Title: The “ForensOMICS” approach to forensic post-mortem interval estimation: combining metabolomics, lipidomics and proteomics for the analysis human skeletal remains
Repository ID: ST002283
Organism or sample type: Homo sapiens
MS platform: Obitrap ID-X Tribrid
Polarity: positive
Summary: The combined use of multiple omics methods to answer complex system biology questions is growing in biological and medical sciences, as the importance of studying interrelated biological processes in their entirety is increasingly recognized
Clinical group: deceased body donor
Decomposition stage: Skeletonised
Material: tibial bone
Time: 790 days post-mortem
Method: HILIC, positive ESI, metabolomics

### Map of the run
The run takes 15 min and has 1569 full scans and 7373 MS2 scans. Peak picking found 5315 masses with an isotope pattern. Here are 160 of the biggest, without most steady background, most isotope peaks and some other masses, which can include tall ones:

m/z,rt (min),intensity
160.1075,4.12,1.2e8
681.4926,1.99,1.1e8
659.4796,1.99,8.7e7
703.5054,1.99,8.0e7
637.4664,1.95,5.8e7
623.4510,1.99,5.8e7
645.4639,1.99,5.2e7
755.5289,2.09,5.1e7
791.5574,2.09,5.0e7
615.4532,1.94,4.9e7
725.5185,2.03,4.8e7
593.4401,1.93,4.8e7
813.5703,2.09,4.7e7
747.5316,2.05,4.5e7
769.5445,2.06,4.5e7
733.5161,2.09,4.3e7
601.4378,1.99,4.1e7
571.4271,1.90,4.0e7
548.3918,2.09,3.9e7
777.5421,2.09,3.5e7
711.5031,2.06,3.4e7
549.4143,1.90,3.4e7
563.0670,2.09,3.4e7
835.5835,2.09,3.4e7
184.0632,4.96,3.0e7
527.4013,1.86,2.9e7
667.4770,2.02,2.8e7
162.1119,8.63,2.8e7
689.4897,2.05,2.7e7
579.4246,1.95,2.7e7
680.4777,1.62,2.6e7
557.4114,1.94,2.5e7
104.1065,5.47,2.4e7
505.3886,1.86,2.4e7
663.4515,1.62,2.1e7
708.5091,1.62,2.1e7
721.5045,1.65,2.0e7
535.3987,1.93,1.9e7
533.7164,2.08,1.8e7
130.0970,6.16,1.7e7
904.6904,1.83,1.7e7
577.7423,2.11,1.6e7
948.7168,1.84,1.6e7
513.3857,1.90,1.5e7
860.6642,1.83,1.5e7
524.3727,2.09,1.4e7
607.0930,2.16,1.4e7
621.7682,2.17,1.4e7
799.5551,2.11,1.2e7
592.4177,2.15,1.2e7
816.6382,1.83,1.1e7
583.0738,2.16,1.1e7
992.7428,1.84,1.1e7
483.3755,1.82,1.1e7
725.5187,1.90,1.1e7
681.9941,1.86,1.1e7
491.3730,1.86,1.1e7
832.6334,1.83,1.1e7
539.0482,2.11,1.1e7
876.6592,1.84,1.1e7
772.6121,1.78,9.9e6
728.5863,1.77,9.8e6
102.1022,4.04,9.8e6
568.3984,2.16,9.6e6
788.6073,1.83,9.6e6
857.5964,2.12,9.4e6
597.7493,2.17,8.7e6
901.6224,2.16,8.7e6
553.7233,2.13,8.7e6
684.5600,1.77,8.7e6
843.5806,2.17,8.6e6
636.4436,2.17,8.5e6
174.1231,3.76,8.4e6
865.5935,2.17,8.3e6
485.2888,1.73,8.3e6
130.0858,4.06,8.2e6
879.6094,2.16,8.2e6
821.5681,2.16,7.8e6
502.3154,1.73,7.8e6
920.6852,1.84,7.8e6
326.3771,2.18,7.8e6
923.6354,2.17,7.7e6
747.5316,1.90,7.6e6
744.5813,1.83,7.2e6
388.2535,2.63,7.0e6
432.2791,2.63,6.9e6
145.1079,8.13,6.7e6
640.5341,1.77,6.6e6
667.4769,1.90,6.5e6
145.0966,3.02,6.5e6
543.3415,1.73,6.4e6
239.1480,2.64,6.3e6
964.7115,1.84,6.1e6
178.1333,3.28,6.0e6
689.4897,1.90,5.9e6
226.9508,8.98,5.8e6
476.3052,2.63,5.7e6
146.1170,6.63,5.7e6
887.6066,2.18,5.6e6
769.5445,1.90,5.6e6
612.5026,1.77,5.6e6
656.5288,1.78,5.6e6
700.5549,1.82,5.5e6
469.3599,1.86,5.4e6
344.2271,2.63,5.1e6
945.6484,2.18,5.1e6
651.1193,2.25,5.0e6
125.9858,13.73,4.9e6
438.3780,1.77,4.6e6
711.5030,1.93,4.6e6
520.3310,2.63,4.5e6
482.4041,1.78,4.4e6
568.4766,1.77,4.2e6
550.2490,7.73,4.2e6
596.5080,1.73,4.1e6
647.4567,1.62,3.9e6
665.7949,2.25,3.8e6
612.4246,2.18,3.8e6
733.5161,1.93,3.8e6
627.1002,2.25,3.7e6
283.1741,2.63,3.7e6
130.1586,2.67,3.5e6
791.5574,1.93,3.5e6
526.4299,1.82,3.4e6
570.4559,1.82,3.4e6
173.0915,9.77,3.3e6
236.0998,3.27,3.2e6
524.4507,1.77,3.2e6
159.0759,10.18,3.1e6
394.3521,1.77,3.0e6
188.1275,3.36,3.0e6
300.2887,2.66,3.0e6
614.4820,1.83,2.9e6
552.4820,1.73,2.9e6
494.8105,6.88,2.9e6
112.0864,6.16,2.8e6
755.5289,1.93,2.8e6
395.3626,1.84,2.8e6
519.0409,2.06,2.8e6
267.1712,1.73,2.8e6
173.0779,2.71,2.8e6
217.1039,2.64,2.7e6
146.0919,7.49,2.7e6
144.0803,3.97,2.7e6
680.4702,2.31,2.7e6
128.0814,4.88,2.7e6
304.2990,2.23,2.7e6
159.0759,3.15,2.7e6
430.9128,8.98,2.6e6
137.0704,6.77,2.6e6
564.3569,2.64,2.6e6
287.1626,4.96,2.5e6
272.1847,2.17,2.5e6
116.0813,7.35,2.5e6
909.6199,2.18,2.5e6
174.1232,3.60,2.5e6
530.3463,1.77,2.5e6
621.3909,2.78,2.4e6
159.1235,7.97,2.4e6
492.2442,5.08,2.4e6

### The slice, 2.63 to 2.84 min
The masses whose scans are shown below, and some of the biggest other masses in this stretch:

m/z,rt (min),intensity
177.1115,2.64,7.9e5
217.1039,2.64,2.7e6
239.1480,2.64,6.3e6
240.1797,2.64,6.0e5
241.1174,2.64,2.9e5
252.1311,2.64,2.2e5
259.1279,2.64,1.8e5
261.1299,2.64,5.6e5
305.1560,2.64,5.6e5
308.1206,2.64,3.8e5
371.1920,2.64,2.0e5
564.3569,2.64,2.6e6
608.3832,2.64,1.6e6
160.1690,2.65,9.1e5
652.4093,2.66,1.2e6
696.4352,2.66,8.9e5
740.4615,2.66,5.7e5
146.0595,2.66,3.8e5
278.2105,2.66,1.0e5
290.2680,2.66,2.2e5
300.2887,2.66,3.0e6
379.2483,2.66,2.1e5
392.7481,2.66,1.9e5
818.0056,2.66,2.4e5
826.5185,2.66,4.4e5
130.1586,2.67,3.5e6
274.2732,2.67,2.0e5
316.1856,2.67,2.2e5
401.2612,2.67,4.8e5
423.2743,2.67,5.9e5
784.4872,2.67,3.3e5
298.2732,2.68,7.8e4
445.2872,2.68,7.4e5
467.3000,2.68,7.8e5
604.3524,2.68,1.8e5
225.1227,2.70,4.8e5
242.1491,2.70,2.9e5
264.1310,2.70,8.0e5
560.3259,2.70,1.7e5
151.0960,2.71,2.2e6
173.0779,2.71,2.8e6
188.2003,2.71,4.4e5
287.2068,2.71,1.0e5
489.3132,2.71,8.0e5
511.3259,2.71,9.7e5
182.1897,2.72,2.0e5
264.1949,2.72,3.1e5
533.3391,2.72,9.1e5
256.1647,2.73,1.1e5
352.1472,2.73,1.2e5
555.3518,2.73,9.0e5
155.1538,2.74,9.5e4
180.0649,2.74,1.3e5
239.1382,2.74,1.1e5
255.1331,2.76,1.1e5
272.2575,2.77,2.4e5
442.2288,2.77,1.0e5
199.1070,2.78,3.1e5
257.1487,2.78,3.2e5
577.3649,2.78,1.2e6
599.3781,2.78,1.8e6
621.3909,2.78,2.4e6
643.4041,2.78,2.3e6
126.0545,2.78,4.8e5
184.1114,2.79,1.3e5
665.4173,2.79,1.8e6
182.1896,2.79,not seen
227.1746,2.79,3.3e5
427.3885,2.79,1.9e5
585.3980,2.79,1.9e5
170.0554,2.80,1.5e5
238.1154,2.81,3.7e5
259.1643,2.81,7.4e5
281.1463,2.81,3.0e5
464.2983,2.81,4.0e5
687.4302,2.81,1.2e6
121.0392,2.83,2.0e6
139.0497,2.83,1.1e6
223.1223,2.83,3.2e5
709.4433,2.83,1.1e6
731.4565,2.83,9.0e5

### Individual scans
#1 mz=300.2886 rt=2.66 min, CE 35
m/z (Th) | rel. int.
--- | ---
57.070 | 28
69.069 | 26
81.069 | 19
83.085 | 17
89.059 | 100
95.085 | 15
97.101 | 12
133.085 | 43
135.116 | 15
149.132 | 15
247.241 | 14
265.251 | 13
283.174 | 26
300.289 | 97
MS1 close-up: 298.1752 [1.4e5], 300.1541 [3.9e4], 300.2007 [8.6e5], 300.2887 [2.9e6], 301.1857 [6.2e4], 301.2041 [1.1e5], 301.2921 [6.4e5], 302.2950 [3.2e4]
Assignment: Composition C18H38NO2+; not identified further. Confidence 1.00.
Peak assignments: 57.070 C4H9+; 69.069 C5H9+; 81.069 C6H9+; 83.085 C6H11+; 95.085 C7H11+; 97.101 C7H13+; 135.116 C10H15+; 149.132 C11H17+; 247.241 C18H31+ (loss of 2 H2O + NH3); 265.251 C18H33O+ (loss of H2O + NH3); 300.289 precursor

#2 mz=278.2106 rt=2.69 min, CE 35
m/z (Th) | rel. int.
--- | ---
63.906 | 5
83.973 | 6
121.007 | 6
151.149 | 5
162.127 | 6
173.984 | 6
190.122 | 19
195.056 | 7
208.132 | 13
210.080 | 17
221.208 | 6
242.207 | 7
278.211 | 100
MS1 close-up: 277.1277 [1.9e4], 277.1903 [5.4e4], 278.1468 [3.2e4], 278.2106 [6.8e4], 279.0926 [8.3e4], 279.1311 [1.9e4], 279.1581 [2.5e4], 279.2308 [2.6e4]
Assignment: Ion formula probably C17H28NO2+.

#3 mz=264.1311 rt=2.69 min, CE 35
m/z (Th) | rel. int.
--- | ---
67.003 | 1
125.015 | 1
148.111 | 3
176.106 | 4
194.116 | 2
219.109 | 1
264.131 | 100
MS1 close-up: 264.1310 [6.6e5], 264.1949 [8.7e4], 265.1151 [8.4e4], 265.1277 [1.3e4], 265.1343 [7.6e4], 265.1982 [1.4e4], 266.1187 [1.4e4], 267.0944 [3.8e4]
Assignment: Ion C11H19N3NaO3+, likely [M+Na]+ of C11H19N3O3; structure open. Another ion of the same compound would help confirm this. Confidence 0.79.
Peak assignments: 148.111 C10H14N+ (loss of CH5N2NaO3); 176.106 C11H14NO+; 194.116 C11H16NO2+ (loss of H3N2NaO); 219.109 C10H16N2NaO2+ (loss of CH3NO); 264.131 precursor

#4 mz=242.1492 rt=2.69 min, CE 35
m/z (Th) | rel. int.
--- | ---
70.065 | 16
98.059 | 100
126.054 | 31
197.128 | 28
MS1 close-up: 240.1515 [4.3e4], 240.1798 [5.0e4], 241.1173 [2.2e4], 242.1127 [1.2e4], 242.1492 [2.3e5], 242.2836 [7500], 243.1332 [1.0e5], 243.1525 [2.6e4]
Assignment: Ion C11H20N3O3+, likely [M+H]+ of C11H19N3O3; structure open. Confidence 0.85.
Peak assignments: 70.065 C4H8N+ (loss of C7H12N2O3); 98.059 C5H8NO+ (loss of C6H12N2O2); 126.054 C6H8NO2+ (loss of C5H12N2O); 197.128 C10H17N2O2+ (loss of CH3NO)
Ranked candidates for C11H19N3O3 [M+H]+: CC(C)C(NC(=O)C1CCCN1C=O)C(N)=O (in silico): 10%; CC(C)C(NC(=O)CN1CCCC1=O)C(N)=O (in silico): 7%; not listed: 83%

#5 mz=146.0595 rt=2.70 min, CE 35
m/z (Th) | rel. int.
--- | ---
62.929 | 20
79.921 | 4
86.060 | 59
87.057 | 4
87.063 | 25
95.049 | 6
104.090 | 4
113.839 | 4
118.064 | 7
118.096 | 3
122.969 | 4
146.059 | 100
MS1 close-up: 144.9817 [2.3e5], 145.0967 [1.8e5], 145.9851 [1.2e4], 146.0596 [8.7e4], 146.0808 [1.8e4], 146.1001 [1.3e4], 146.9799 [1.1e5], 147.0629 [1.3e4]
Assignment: Composition C9H8NO+; not identified further.

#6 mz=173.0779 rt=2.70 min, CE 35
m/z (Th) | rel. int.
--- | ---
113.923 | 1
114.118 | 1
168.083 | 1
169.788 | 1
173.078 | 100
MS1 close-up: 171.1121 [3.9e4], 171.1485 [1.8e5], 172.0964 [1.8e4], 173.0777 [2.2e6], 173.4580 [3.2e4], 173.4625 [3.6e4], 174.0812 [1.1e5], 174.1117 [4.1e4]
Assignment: Composition C6H14NaO4+; not identified further. Another ion of the same compound would help confirm this.

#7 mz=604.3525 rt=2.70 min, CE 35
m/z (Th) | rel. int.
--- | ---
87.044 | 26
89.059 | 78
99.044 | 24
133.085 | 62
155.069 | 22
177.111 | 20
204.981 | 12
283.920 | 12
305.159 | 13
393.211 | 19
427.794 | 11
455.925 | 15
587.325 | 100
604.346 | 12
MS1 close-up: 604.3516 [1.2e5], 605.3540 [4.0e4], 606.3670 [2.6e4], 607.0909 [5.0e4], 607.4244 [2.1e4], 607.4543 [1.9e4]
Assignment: Ion C26H54NO14+, likely [M+NH4]+ of C26H50O14; structure open. Confidence 0.90.
Peak assignments: 87.044 C4H7O2+; 89.059 C4H9O2+; 99.044 C5H7O2+; 133.085 C6H13O3+; 155.069 C8H11O3+; 177.111 C8H17O4+; 305.159 C14H25O7+; 587.325 C26H51O14+ (loss of NH3); 604.346 precursor

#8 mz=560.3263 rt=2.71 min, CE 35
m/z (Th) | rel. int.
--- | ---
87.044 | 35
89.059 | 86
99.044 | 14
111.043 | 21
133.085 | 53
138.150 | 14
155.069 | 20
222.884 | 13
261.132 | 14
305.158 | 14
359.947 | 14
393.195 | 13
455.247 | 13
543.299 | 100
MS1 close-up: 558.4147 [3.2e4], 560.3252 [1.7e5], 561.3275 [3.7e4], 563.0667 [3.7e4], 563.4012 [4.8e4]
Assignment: Ion C24H50NO13+, likely [M+NH4]+ of C24H46O13; structure open. Confidence 0.88.
Peak assignments: 87.044 C4H7O2+; 89.059 C4H9O2+; 99.044 C5H7O2+; 111.043 C6H7O2+; 133.085 C6H13O3+; 155.069 C8H11O3+; 261.132 C12H21O6+; 305.158 C14H25O7+; 455.247 C20H39O11+ (loss of C4H11NO2); 543.299 C24H47O13+ (loss of NH3)

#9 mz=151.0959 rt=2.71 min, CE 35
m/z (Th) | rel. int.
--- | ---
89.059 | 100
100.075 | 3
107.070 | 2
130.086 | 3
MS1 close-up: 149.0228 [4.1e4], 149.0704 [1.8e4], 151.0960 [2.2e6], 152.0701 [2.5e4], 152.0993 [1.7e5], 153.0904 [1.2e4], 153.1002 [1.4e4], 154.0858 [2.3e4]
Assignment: Ion C6H15O4+, likely [M+H]+ of C6H14O4; structure open. Confidence 0.83.
Peak assignments: 89.059 C4H9O2+ (loss of C2H6O2)
Ranked candidates for C6H14O4 [M+H]+: Triethylene glycol, OCCOCCOCCO: 41%; not listed: 59%

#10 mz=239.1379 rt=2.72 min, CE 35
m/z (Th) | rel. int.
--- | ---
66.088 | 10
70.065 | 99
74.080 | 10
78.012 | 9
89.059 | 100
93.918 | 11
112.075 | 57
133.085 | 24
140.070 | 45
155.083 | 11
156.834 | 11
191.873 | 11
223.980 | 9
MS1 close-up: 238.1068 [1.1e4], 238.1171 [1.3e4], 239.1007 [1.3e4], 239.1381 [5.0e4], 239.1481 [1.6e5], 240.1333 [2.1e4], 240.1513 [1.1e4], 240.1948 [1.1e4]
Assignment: Ion C12H19N2O3+, likely [M+H]+ of C12H18N2O3; structure open. Confidence 0.72. The spectrum may be mixed.
Peak assignments: 70.065 C4H8N+ (loss of C8H11NO3); 112.075 C6H10NO+ (loss of C6H9NO2); 140.070 C7H10NO2+ (loss of C5H9NO)
Ranked candidates for C12H18N2O3 [M+H]+: CC(=O)N1CCCC1C(=O)N1CCCC1C=O: 46%; not listed: 54%

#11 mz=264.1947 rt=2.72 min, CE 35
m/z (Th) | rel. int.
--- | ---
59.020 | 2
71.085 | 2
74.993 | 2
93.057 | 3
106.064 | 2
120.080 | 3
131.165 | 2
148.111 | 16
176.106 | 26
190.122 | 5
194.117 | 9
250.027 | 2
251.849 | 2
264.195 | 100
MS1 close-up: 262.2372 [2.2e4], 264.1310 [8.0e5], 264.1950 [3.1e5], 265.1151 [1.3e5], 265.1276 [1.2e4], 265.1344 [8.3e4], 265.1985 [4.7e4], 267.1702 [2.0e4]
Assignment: Ion C16H26NO2+, likely [M+H]+ of C16H25NO2; structure open. Confidence 0.75. The spectrum may be mixed.
Peak assignments: 71.085 C5H11+ (loss of C11H15NO2); 93.057 C6H7N+•; 106.064 C7H8N+ (loss of C9H18O2); 120.080 C8H10N+ (loss of C8H16O2); 148.111 C10H14N+ (loss of C6H12O2); 176.106 C11H14NO+ (loss of C5H12O); 190.122 C12H16NO+ (loss of C4H10O); 194.117 C11H16NO2+ (loss of C5H10); 264.195 precursor

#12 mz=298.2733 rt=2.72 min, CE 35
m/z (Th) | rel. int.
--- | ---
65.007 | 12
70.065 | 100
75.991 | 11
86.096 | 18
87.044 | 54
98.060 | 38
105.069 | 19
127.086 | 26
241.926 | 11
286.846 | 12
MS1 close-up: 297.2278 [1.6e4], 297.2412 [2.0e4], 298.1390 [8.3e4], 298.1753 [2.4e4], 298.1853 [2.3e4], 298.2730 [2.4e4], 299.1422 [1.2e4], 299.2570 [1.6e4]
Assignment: Composition C18H36NO2+; not identified further. Confidence 0.99.
Peak assignments: 70.065 C4H8N+; 86.096 C5H12N+; 87.044 C4H7O2+; 98.060 C5H8NO+; 105.069 C8H9+
Ranked candidates for C18H35NO2 [M+H]+: CCCCCCCCCCCCCN1CCCC1C(=O)O: 11%; CCCCCCCCCCCCCOC(=O)C1CCCN1 (in silico): 4%; not listed: 85%

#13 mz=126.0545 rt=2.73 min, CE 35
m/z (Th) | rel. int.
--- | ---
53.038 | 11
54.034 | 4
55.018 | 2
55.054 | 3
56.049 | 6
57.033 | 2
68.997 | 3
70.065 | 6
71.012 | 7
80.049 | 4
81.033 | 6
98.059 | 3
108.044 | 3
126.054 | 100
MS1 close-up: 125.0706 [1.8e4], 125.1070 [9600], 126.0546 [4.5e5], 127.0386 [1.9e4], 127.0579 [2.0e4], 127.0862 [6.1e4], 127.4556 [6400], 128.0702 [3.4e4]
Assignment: Composition C6H8NO2+; not identified further. Confidence 1.00.
Peak assignments: 53.038 C4H5+ (loss of C2H3NO2); 54.034 C3H4N+ (loss of C3H4O2); 55.018 C3H3O+ (loss of C3H5NO); 55.054 C4H7+ (loss of C2HNO2); 56.049 C3H6N+ (loss of C3H2O2); 57.033 C3H5O+ (loss of C3H3NO); 68.997 C3HO2+ (loss of C3H7N); 70.065 C4H8N+ (loss of C2O2); 71.012 C3H3O2+ (loss of C3H5N); 80.049 C5H6N+ (loss of CH2O2); 81.033 C5H5O+ (loss of CH3NO); 98.059 C5H8NO+ (loss of CO); 108.044 C6H6NO+ (loss of H2O); 126.054 precursor

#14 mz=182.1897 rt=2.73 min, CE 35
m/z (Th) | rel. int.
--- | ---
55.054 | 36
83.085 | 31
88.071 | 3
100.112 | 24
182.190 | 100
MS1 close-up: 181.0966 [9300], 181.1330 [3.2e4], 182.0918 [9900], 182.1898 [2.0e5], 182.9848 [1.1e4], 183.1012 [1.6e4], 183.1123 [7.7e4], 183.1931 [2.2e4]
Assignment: Composition C12H24N+; not identified further. Confidence 1.00.
Peak assignments: 55.054 C4H7+ (loss of C8H17N); 83.085 C6H11+ (loss of C6H13N); 100.112 C6H14N+ (loss of C6H10); 182.190 precursor

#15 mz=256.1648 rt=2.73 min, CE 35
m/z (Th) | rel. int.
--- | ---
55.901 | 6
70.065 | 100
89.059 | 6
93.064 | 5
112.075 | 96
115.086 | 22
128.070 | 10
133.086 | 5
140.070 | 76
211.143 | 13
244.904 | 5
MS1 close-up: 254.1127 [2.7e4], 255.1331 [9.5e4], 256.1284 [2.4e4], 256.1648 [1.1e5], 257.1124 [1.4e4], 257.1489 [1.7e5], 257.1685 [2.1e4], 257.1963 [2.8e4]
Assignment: Ion C12H22N3O3+, likely [M+H]+ of C12H21N3O3; structure open. Confidence 0.96. Class: Carboxylic acids and derivatives.
Peak assignments: 70.065 C4H8N+ (loss of C8H14N2O3); 112.075 C6H10NO+ (loss of C6H12N2O2); 115.086 C5H11N2O+ (loss of C7H11NO2); 128.070 C6H10NO2+ (loss of C6H12N2O); 140.070 C7H10NO2+ (loss of C5H12N2O); 211.143 C11H19N2O2+ (loss of CH3NO)

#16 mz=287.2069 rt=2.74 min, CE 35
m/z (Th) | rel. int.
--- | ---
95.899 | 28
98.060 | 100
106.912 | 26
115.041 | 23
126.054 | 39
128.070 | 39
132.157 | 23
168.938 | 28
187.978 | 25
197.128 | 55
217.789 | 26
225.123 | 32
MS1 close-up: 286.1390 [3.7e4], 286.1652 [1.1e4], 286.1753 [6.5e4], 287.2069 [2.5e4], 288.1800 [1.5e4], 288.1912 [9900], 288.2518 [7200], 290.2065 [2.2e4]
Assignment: Candidate ion formulas, none certain: C13H27N4O3+ 0.15.

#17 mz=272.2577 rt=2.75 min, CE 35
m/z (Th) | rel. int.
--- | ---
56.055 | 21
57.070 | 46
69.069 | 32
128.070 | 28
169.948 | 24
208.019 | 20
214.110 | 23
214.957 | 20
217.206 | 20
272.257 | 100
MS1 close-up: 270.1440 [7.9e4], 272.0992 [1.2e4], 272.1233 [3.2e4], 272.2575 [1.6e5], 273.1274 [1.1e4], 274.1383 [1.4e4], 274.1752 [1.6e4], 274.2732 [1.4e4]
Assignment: Ion formula probably C16H34NO2+.

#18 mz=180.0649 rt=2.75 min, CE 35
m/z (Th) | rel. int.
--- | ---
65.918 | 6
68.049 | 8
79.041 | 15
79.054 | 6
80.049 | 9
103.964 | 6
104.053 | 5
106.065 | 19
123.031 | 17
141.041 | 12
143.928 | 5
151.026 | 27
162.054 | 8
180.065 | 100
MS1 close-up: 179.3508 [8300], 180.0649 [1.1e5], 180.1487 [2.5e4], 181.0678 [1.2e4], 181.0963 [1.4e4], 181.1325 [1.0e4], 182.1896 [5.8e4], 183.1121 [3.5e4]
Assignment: Composition C9H10NO3+; not identified further. Confidence 0.99.
Peak assignments: 68.049 C4H6N+ (loss of C5H4O3); 79.041 C5H5N+•; 79.054 C6H7+ (loss of C3H3NO3); 80.049 C5H6N+ (loss of C4H4O3); 106.065 C7H8N+ (loss of C2H2O3); 123.031 C6H5NO2+•; 141.041 C6H7NO3+•; 151.026 C7H5NO3+•; 162.054 C9H8NO2+ (loss of H2O); 180.065 precursor

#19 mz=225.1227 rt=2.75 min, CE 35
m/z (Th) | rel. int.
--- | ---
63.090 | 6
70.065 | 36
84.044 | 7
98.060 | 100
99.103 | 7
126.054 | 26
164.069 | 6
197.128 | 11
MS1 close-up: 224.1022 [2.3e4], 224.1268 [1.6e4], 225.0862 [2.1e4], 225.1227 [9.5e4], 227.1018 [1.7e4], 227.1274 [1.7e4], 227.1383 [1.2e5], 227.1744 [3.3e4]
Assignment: Composition C11H17N2O3+; not identified further. Confidence 0.99.
Peak assignments: 70.065 C4H8N+ (loss of C7H9NO3); 84.044 C4H6NO+ (loss of C7H11NO2); 98.060 C5H8NO+ (loss of C6H9NO2); 126.054 C6H8NO2+ (loss of C5H9NO); 164.069 C9H10NO2+ (loss of C2H7NO); 197.128 C10H17N2O2+ (loss of CO)

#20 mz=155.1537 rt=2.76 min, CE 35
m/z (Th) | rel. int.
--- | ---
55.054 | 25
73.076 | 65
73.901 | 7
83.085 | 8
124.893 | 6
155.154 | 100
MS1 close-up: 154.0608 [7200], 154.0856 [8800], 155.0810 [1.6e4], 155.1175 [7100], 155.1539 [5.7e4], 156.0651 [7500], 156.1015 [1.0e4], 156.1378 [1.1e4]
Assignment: Composition C9H19N2+; not identified further. Confidence 0.99. Class: Organonitrogen compounds.
Peak assignments: 55.054 C4H7+ (loss of C5H12N2); 73.076 C3H9N2+ (loss of C6H10); 83.085 C6H11+ (loss of C3H8N2); 155.154 precursor

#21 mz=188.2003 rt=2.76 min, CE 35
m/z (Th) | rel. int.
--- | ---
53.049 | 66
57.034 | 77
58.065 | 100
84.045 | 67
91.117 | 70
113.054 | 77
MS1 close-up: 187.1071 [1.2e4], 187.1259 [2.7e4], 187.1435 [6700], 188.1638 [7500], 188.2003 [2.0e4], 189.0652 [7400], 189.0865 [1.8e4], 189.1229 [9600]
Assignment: Ion C11H26NO+, likely [M+H]+ of C11H25NO; structure open.

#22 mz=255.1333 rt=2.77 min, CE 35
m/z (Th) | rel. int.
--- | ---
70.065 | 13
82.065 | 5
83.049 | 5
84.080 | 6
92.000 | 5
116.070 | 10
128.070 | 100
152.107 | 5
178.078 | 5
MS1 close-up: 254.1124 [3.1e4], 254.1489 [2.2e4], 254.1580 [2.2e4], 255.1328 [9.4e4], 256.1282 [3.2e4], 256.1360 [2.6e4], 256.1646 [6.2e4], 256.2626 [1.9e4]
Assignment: Composition C12H19N2O4+; not identified further. Confidence 0.99.
Peak assignments: 70.065 C4H8N+ (loss of C8H11NO4); 82.065 C5H8N+ (loss of C7H11NO4); 83.049 C5H7O+ (loss of C7H12N2O3); 84.080 C5H10N+ (loss of C7H9NO4); 116.070 C5H10NO2+ (loss of C7H9NO2); 128.070 C6H10NO2+ (loss of C6H9NO2); 152.107 C9H14NO+ (loss of C3H5NO3)

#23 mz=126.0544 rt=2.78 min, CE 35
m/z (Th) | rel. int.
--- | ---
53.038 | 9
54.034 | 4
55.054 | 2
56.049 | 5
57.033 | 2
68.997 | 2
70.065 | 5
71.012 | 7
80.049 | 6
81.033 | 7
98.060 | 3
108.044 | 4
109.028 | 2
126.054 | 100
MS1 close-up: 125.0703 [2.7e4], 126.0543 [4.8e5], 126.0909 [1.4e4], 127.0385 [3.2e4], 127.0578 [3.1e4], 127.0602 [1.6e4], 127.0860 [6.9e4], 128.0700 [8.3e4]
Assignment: Composition C6H8NO2+; not identified further. Confidence 1.00.
Peak assignments: 53.038 C4H5+ (loss of C2H3NO2); 54.034 C3H4N+ (loss of C3H4O2); 55.054 C4H7+ (loss of C2HNO2); 56.049 C3H6N+ (loss of C3H2O2); 57.033 C3H5O+ (loss of C3H3NO); 68.997 C3HO2+ (loss of C3H7N); 70.065 C4H8N+ (loss of C2O2); 71.012 C3H3O2+ (loss of C3H5N); 80.049 C5H6N+ (loss of CH2O2); 81.033 C5H5O+ (loss of CH3NO); 98.060 C5H8NO+ (loss of CO); 108.044 C6H6NO+ (loss of H2O); 109.028 C6H5O2+ (loss of NH3); 126.054 precursor

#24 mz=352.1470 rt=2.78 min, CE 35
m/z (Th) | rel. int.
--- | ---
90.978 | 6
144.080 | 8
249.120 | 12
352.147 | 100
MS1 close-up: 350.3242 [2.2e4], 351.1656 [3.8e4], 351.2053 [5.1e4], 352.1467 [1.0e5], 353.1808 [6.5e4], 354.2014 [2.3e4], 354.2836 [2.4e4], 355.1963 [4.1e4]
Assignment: Ion C14H23N3NaO6+, likely [M+Na]+ of C14H23N3O6; structure open. Another ion of the same compound would help confirm this. Confidence 0.89.
Peak assignments: 90.978 C3NaO2+; 144.080 C10H10N+; 249.120 C11H18N2NaO3+ (loss of C3H5NO3); 352.147 precursor

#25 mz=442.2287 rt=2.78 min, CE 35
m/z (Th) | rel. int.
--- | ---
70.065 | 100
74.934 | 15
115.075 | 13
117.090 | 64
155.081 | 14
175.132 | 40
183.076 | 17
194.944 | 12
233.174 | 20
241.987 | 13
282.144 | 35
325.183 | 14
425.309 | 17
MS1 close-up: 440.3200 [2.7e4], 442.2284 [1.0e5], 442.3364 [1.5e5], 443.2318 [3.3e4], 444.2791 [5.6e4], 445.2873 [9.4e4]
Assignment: Unknown. The spectrum may be mixed.

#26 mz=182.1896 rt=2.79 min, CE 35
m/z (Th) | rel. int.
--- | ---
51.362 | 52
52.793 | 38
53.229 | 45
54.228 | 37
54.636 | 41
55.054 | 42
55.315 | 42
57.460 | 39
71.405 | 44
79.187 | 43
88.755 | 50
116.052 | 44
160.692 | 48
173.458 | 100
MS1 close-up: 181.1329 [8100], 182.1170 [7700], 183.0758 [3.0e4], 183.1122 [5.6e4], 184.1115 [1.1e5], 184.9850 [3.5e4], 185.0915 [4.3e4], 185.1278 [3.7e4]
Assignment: Composition C12H24N+; not identified further. A better scan would help confirm this. Much of the strong signal is not assigned to this ion.

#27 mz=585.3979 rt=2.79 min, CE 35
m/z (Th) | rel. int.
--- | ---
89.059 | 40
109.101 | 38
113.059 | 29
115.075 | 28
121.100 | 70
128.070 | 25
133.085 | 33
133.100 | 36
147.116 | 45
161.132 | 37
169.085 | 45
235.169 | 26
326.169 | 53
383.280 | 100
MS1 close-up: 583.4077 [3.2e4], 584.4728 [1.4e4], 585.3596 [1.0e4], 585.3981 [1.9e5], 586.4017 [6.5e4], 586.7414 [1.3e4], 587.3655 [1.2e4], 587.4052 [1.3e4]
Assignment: No confident match or formula.

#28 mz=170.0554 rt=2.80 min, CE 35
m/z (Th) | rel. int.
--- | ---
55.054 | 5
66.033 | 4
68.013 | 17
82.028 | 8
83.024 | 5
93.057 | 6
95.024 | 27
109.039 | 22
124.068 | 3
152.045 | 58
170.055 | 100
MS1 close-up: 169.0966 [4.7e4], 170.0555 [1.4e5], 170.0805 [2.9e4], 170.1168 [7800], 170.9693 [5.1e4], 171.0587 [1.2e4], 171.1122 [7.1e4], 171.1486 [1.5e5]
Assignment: Ion C6H8N3O3+, likely [M+H]+ of C6H7N3O3; structure open. Confidence 0.98. Class: Diazines.
Peak assignments: 55.054 C4H7+ (loss of C2HN3O3); 66.033 C4H4N+ (loss of C2H4N2O3); 68.013 C3H2NO+ (loss of C3H6N2O2); 82.028 C4H4NO+ (loss of C2H4N2O2); 83.024 C3H3N2O+ (loss of C3H5NO2); 95.024 C4H3N2O+ (loss of C2H5NO2); 109.039 C5H5N2O+ (loss of CH3NO2); 152.045 C6H6N3O2+ (loss of H2O); 170.055 precursor

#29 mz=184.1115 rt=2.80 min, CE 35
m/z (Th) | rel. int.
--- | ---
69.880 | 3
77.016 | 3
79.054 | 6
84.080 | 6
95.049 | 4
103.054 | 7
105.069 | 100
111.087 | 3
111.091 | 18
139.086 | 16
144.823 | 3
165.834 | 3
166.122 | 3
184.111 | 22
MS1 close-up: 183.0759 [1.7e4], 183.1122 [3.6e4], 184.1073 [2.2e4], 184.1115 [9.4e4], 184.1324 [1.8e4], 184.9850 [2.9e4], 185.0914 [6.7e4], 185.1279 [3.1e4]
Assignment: Ion C13H14N+, likely [M]+ of C13H14N; structure open. Confidence 0.94.
Peak assignments: 79.054 C6H7+ (loss of C7H7N); 84.080 C5H10N+ (loss of C8H4); 103.054 C8H7+ (loss of C5H7N); 105.069 C8H9+ (loss of C5H5N); 184.111 precursor
Ranked candidates for C13H14N [M]+: 1-[(3-methylphenyl)methyl]pyridin-1-ium, Cc1cccc(C[n+]2ccccc2)c1: 9%; 1-(2-phenylethyl)pyridin-1-ium, c1ccc(CC[n+]2ccccc2)cc1: 3%; not listed: 88%

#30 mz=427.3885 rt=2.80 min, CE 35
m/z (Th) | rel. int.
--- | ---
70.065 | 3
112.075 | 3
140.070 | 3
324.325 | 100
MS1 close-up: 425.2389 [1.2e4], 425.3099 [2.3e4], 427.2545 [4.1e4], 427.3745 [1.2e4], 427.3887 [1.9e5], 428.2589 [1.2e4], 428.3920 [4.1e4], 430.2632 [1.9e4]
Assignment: [M+H]+ of C25H50N2O3; a weak lead is carboxymethyl-dimethyl-[3-(octadecanoylamino)propyl]azanium, CCCCCCCCCCCCCCCCCC(=O)NCCC[N+](C)(C)CC(=O)[O-] or something close to it. Confidence 0.53. Class: Carboxylic acids and derivatives.
Peak assignments: 324.325 C21H42NO+ (loss of C4H9NO2)

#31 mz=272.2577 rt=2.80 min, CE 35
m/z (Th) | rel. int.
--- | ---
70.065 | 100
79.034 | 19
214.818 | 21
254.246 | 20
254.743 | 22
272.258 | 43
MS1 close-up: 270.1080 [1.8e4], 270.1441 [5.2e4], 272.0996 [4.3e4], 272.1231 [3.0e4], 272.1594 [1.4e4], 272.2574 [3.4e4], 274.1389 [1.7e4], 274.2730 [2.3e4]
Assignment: Ion C16H34NO2+, likely [M+H]+ of C16H33NO2; structure open. Confidence 0.76. Class: Fatty Acyls. The spectrum may be mixed.
Peak assignments: 70.065 C4H8N+; 254.246 C16H32NO+ (loss of H2O); 272.258 precursor
Ranked candidates: delmopinol, CCCC(CCC)CCCC1COCCN1CCO as [M+H]+: 35%; hept-6-enyl nonanoate, C=CCCCCCOC(=O)CCCCCCCC as [M+NH4]+: 5%; not listed: 60%

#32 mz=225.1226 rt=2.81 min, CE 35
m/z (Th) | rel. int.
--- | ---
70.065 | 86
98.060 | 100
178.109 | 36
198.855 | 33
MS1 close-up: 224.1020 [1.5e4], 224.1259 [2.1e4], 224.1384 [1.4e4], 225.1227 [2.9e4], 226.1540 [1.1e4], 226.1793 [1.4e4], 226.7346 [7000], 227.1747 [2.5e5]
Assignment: Ion C11H17N2O3+, likely [M+H]+ of C11H16N2O3; structure open. Confidence 0.81.
Peak assignments: 70.065 C4H8N+ (loss of C7H9NO3); 98.060 C5H8NO+ (loss of C6H9NO2); 178.109 C10H14N2O+•

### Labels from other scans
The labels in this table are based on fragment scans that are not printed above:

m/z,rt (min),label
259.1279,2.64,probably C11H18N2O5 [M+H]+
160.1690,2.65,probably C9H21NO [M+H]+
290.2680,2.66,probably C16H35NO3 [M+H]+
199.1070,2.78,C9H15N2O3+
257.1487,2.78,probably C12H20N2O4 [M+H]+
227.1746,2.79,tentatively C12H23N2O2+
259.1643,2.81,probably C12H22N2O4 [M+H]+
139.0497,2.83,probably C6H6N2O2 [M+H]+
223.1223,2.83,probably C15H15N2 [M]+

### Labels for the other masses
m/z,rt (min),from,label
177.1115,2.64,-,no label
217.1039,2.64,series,"likely a PEG-type polymer or detergent, one of a series 44.026 Da apart in neutral mass"
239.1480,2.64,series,"likely a PEG-type polymer or detergent, one of a series 44.026 Da apart in neutral mass"
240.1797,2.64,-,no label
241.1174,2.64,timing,probably [M+H-H2O]+ of the molecule that gives 259.1279 (C11H18N2O5)
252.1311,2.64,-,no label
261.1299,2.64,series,"likely a PEG-type polymer or detergent, one of a series 44.026 Da apart in neutral mass"
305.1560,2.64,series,"likely a PEG-type polymer or detergent, one of a series 44.026 Da apart in neutral mass"
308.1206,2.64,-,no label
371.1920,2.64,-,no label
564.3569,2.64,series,"likely a PEG-type polymer or detergent, one of a series 44.026 Da apart in neutral mass"
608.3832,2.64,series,"likely a PEG-type polymer or detergent, one of a series 44.026 Da apart in neutral mass"
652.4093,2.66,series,"likely a PEG-type polymer or detergent, one of a series 44.026 Da apart in neutral mass"
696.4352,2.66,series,"likely a PEG-type polymer or detergent, one of a series 44.026 Da apart in neutral mass"
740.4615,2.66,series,"likely a PEG-type polymer or detergent, one of a series 44.026 Da apart in neutral mass"
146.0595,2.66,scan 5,probably C9H8NO+
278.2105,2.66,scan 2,tentatively C17H28NO2+
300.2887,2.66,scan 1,C18H38NO2+
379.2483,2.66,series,"likely a PEG-type polymer or detergent, one of a series 44.026 Da apart in neutral mass"
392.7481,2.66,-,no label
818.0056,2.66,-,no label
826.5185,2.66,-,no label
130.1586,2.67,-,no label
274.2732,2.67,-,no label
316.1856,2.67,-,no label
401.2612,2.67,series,"likely a PEG-type polymer or detergent, one of a series 44.026 Da apart in neutral mass"
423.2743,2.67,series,"likely a PEG-type polymer or detergent, one of a series 44.026 Da apart in neutral mass"
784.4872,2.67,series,"likely a PEG-type polymer or detergent, one of a series 44.026 Da apart in neutral mass"
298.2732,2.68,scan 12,C18H36NO2+
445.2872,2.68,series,"likely a PEG-type polymer or detergent, one of a series 44.026 Da apart in neutral mass"
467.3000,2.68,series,"likely a PEG-type polymer or detergent, one of a series 44.026 Da apart in neutral mass"
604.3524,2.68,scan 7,probably C26H50O14 [M+NH4]+
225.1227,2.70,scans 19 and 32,probably C11H16N2O3 [M+H]+
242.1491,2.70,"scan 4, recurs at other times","probably C11H19N3O3 [M+H]+ (perhaps background, or a peak's tail)"
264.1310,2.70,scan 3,probably C11H19N3O3 [M+Na]+
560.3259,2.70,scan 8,probably C24H46O13 [M+NH4]+
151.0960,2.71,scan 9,probably C6H14O4 [M+H]+
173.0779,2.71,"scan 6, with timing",probably [M+Na]+ of the molecule that gives 151.0960 (C6H14O4)
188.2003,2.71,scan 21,probably C11H25NO [M+H]+
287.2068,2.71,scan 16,no label
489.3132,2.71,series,"likely a PEG-type polymer or detergent, one of a series 44.026 Da apart in neutral mass"
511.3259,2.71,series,"likely a PEG-type polymer or detergent, one of a series 44.026 Da apart in neutral mass"
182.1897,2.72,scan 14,C12H24N+
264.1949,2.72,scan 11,probably C16H25NO2 [M+H]+ (the spectrum may be mixed)
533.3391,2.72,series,"likely a PEG-type polymer or detergent, one of a series 44.026 Da apart in neutral mass"
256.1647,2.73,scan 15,probably C12H21N3O3 [M+H]+
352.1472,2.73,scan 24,probably C14H23N3O6 [M+Na]+
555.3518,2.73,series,"likely a PEG-type polymer or detergent, one of a series 44.026 Da apart in neutral mass"
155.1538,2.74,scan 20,C9H19N2+
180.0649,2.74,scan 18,C9H10NO3+
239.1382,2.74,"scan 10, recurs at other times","probably C12H18N2O3 [M+H]+ (the spectrum may be mixed) (perhaps background, or a peak's tail)"
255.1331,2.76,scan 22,C12H19N2O4+
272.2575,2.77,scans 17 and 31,probably C16H33NO2 [M+H]+ (the spectrum may be mixed)
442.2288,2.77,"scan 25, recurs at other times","no label (perhaps background, or a peak's tail)"
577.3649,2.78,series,"likely a PEG-type polymer or detergent, one of a series 44.026 Da apart in neutral mass"
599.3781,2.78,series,"likely a PEG-type polymer or detergent, one of a series 44.026 Da apart in neutral mass"
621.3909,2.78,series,"likely a PEG-type polymer or detergent, one of a series 44.026 Da apart in neutral mass"
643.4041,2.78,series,"likely a PEG-type polymer or detergent, one of a series 44.026 Da apart in neutral mass"
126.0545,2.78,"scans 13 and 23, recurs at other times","C6H8NO2+ (perhaps background, or a peak's tail)"
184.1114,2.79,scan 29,probably C13H14N [M]+
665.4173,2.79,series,"likely a PEG-type polymer or detergent, one of a series 44.026 Da apart in neutral mass"
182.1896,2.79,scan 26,"probably C12H24N+ (the spectrum may be mixed) (not in the survey scan, so doubtful)"
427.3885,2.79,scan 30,"tentatively carboxymethyl-dimethyl-[3-(octadecanoylamino)propyl]azanium or an isomer, C25H50N2O3 [M+H]+, usually a lab contaminant"
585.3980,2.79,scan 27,no label
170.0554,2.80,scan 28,probably C6H7N3O3 [M+H]+
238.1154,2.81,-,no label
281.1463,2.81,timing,probably [M+Na]+ of the molecule that gives 259.1643 (C12H22N2O4)
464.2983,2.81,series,"likely a PEG-type polymer or detergent, one of a series 44.026 Da apart in neutral mass"
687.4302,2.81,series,"likely a PEG-type polymer or detergent, one of a series 44.026 Da apart in neutral mass"
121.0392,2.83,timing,probably [M+H-H2O]+ of the molecule that gives 139.0497 (C6H6N2O2)
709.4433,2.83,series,"likely a PEG-type polymer or detergent, one of a series 44.026 Da apart in neutral mass"
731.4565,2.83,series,"likely a PEG-type polymer or detergent, one of a series 44.026 Da apart in neutral mass"

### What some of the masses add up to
- At 2.64 min, 2 masses probably come from one molecule, C11H18N2O5: 259.1279 [M+H]+ and 241.1174 [M+H-H2O]+.
- At 2.71 min, 2 masses probably come from one molecule, C6H14O4: 151.0960 [M+H]+ and 173.0779 [M+Na]+.
- At 2.81 min, 2 masses probably come from one molecule, C12H22N2O4: 259.1643 [M+H]+ and 281.1463 [M+Na]+.
- At 2.83 min, 2 masses probably come from one molecule, C6H6N2O2: 139.0497 [M+H]+ and 121.0392 [M+H-H2O]+.